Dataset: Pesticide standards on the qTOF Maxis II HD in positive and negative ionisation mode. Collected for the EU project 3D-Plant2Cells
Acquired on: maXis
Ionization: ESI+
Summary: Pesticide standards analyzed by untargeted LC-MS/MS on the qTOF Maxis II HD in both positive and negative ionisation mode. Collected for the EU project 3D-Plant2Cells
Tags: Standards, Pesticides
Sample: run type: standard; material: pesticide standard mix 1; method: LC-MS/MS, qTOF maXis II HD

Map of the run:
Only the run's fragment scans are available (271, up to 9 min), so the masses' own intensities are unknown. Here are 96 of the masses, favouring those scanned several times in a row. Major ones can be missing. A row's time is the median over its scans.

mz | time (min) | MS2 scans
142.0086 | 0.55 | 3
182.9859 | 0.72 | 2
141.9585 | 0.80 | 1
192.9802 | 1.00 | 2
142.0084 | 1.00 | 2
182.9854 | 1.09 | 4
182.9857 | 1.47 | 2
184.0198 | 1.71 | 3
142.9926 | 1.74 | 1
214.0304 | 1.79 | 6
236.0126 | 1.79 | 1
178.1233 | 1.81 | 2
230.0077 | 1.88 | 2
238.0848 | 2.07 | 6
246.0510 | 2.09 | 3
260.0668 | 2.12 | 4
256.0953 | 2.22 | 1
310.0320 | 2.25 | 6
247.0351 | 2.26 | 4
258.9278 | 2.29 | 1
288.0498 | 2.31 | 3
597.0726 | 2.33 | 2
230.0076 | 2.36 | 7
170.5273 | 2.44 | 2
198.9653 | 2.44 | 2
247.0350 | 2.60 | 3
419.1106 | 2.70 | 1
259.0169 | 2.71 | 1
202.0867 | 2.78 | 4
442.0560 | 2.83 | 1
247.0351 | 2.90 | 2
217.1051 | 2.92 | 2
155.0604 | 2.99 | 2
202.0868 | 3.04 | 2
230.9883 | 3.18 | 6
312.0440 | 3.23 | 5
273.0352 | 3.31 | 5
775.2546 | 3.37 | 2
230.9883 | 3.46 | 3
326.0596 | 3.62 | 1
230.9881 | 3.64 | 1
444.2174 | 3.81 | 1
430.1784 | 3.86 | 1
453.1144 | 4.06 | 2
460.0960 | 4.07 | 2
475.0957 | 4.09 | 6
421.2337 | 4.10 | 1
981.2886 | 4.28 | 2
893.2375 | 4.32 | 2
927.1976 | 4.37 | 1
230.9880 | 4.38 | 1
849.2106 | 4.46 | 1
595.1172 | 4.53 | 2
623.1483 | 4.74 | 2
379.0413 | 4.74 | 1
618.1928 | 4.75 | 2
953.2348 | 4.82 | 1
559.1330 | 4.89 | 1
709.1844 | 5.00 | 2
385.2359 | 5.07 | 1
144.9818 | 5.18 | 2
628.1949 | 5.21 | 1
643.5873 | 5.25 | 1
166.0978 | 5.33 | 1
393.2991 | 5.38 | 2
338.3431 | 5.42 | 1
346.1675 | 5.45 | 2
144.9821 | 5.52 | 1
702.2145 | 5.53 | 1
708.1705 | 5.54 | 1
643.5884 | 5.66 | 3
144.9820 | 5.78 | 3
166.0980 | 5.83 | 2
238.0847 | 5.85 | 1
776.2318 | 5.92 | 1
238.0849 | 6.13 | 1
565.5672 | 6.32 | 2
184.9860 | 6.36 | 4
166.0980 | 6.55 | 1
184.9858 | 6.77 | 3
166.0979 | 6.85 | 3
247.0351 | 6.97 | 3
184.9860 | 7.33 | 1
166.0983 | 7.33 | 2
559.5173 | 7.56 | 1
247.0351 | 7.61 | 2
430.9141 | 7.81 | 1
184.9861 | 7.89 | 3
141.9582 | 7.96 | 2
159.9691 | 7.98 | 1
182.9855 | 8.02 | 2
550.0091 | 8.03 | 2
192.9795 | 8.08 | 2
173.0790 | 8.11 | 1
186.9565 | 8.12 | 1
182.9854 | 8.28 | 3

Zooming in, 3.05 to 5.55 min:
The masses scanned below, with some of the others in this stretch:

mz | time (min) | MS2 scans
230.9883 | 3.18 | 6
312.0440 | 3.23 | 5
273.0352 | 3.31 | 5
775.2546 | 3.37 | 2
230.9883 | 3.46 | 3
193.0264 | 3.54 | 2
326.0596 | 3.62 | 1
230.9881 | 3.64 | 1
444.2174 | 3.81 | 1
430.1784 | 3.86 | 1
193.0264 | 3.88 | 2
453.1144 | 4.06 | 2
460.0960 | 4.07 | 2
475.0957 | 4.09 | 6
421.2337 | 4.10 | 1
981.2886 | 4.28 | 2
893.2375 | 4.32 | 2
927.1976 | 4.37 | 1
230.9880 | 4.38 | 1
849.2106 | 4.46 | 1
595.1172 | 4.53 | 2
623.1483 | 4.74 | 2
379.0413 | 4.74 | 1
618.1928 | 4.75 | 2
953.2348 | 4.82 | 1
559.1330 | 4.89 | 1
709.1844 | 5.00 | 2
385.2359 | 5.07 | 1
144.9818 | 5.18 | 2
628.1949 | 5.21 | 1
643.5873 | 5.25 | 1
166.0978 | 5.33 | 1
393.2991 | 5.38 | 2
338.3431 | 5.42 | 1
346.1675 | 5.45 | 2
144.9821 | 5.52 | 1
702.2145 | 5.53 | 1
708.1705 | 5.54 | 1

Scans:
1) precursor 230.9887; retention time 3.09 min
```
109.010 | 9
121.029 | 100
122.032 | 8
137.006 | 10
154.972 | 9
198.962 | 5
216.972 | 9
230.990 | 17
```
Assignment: Tentative formulas, best first: C8H8O4PS+, score 0.36; C9H8ClO3S+, score 0.14.

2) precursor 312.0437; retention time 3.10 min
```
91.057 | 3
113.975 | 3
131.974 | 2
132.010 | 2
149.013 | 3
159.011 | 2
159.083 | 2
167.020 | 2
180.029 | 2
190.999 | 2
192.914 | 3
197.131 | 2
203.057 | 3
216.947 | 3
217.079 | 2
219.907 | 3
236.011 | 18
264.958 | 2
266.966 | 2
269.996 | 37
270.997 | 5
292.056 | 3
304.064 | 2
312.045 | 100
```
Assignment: Likely Isocarbophos, COP(N)(=S)Oc1ccccc1C(=O)OC(C)C (C11H16NO4PS, [M+Na]+). Estimated probability 0.72. Likely class: Benzene and substituted derivatives.
Candidates for C11H16NO4PS [M+Na]+, with the chance of each: Isocarbophos, COP(N)(=S)Oc1ccccc1C(=O)OC(C)C 0.72; none of these 0.28
Peak assignments: 91.057 C4H11S+; 269.996 C8H10NNaO4PS+ (loss of C3H6); 312.045 C11H16NNaO4PS+ precursor

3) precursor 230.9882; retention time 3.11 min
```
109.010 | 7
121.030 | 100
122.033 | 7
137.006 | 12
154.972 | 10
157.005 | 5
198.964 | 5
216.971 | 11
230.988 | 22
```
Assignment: Tentative formulas, best first: C8H8O4PS+, score 0.21; C9H8ClO3S+, score 0.09.

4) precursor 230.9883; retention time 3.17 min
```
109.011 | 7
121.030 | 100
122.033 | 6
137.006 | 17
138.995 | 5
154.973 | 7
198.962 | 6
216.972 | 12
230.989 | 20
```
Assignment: Tentative formulas, best first: C8H8O4PS+, score 0.29; C9H8ClO3S+, score 0.25; C10H8KO2S+, score 0.09.

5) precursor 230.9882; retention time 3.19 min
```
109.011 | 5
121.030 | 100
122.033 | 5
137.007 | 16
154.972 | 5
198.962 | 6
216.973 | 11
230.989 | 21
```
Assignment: Tentative formulas, best first: C8H8O4PS+, score 0.24; C9H8ClO3S+, score 0.08.

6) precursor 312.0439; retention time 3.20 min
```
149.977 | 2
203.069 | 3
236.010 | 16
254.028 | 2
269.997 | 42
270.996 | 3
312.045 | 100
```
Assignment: Likely Isocarbophos, COP(N)(=S)Oc1ccccc1C(=O)OC(C)C (C11H16NO4PS, [M+Na]+). Estimated probability 0.81. Likely class: Benzene and substituted derivatives.
Candidates for C11H16NO4PS [M+Na]+, with the chance of each: Isocarbophos, COP(N)(=S)Oc1ccccc1C(=O)OC(C)C 0.81; propan-2-yl 2-[amino(methylsulfanyl)phosphoryl]oxybenzoate, CSP(N)(=O)Oc1ccccc1C(=O)OC(C)C 0.04; none of these 0.15
Peak assignments: 236.010 C8H8NNaO4P+ (loss of C3H8S); 269.997 C8H10NNaO4PS+ (loss of C3H6); 312.045 C11H16NNaO4PS+ precursor

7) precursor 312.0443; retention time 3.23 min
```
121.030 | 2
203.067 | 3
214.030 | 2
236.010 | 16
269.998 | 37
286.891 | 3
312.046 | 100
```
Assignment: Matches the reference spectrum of Isocarbophos. Formula C11H16NO4PS, ion [M+Na]+, structure COP(N)(=S)Oc1ccccc1C(=O)OC(C)C.
Peak assignments: 236.010 C8H8NNaO4P+ (loss of C3H8S); 269.998 C8H10NNaO4PS+ (loss of C3H6); 312.046 C11H16NNaO4PS+ precursor

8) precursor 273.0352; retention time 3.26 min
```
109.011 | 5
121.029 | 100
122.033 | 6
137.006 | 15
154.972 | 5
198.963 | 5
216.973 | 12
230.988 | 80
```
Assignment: Precursor loses C3H6 to 230.988, C4H8 to 216.973. Tentative formulas, best first: C11H14O4PS+, score 0.38.

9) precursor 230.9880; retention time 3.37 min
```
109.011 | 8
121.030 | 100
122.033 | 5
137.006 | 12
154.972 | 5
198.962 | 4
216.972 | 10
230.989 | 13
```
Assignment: Tentative formulas, best first: C9H8ClO3S+, score 0.28.

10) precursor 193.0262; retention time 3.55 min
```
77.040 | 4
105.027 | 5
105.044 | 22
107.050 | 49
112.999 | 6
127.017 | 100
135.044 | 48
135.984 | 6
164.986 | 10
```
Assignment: By mass alone: 105.044 C6H5N2+.

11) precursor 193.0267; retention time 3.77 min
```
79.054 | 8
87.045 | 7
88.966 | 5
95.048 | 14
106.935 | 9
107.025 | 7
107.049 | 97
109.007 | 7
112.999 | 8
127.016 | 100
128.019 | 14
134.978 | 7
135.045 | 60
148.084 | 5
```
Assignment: Precursor loses H3PO4 to 95.048. By mass alone: 79.054 C6H7+.

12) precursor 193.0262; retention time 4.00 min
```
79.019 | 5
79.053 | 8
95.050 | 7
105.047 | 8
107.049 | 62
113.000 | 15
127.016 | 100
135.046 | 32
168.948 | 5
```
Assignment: By mass alone: 95.050 C6H7O+, 79.019 C5H3O+.

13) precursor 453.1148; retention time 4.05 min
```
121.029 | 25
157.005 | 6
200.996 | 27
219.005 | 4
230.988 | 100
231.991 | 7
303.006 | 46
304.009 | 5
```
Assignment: No confident match or formula.

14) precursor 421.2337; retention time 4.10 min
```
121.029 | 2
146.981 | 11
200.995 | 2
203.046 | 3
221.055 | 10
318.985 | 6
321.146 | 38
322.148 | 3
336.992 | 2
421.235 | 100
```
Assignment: [M+Na]+ of C18H39O7P; a weak lead is Tri(butoxyethyl)phosphate, CCCCOCCOP(=O)(OCCOCCCC)OCCOCCCC or something close to it. Estimated probability 0.57. Likely class: Organic phosphoric acids and derivatives.
Peak assignments: 121.029 C7H5O2+; 203.046 C6H13NaO4P+; 221.055 C6H15NaO5P+; 321.146 C12H27NaO6P+ (loss of C6H12O); 421.235 C18H39NaO7P+ precursor

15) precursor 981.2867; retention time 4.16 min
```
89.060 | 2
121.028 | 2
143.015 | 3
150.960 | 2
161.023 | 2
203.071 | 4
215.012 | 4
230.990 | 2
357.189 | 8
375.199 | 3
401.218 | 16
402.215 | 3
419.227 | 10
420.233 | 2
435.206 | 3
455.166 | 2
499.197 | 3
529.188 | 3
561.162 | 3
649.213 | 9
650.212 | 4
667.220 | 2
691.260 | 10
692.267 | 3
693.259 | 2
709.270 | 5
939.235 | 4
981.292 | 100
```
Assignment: Precursor loses C3H6 to 939.235. By mass alone: 89.060 C4H9O2+.

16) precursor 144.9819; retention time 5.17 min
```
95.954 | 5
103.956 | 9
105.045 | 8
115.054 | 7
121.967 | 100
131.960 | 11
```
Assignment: Likely inorganic or metal-containing ion. Estimated probability 0.80.

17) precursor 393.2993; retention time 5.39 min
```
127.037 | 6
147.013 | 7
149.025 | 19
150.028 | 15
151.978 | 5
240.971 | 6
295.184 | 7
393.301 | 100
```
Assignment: Composition C22H42NaO4+; not identified further. A better scan would help confirm this.

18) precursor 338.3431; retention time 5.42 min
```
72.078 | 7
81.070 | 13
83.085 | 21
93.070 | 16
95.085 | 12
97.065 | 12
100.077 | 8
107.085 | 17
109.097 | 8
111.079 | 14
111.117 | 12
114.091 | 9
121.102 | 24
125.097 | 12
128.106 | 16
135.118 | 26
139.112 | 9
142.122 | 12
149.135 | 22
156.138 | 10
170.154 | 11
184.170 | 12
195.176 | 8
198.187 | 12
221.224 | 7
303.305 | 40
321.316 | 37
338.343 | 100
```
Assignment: Likely formula C22H43NO ([M+H]+, ion C22H44NO+). Estimated probability 0.95. Likely class: Fatty Acyls.
Peak assignments: 81.070 C6H9+; 93.070 C7H9+; 95.085 C7H11+; 97.065 C6H9O+; 107.085 C8H11+; 111.117 C8H15+; 114.091 C6H12NO+; 121.102 C9H13+; 125.097 C8H13O+; 128.106 C7H14NO+; 135.118 C10H15+; 139.112 C9H15O+ (loss of C13H29N); 142.122 C8H16NO+ (loss of C14H28); 170.154 C10H20NO+ (loss of C12H24); 184.170 C11H22NO+ (loss of C11H22); 195.176 C13H23O+ (loss of C9H21N); 198.187 C12H24NO+ (loss of C10H20); 303.305 C22H39+ (loss of H2O + NH3); 321.316 C22H41O+ (loss of NH3); 338.343 C22H44NO+ precursor

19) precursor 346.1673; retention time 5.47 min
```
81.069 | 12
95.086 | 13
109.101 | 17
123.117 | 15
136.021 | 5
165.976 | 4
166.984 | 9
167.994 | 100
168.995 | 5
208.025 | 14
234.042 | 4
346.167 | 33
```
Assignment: Tentative composition C19H24NO5+. This spectrum alone may not be enough to confirm it. Estimated probability 0.64.
Peak assignments: 81.069 C6H9+; 95.086 C7H11+; 109.101 C8H13+; 123.117 C9H15+; 208.025 C9H6NO5+ (loss of C10H18); 346.167 C19H24NO5+ precursor

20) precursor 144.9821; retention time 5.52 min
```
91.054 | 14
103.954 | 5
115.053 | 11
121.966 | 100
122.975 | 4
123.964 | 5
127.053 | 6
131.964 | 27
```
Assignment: Likely inorganic or metal-containing ion. Estimated probability 0.80.

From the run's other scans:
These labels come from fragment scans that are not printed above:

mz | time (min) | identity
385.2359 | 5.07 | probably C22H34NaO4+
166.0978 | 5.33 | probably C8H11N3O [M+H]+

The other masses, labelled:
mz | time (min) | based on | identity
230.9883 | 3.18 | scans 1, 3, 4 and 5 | unassigned
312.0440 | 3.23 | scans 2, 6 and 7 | likely Isocarbophos, C11H16NO4PS [M+Na]+
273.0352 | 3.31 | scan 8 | unassigned
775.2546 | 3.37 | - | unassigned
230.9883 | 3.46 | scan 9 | unassigned
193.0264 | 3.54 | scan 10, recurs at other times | unassigned (perhaps background, or a peak's tail)
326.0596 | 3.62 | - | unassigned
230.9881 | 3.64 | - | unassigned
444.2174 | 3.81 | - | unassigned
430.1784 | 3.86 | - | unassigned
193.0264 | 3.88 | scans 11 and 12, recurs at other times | unassigned (perhaps background, or a peak's tail)
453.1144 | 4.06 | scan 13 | unassigned
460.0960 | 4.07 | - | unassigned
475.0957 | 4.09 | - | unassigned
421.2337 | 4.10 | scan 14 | tentatively Tri(butoxyethyl)phosphate or an isomer, C18H39O7P [M+Na]+, usually a lab contaminant
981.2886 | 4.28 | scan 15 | unassigned
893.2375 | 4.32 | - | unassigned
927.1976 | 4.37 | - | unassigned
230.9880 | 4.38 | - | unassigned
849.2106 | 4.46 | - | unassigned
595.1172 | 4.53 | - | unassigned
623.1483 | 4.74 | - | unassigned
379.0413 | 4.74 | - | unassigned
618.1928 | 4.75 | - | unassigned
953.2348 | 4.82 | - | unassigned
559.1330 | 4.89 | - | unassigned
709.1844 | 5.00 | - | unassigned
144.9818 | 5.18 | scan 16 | probably an inorganic or metal-containing ion
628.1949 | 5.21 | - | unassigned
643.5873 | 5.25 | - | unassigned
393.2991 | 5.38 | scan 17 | probably C22H42NaO4+
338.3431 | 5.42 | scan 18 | probably C22H43NO [M+H]+
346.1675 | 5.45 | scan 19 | tentatively C19H24NO5+
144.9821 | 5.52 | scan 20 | probably an inorganic or metal-containing ion
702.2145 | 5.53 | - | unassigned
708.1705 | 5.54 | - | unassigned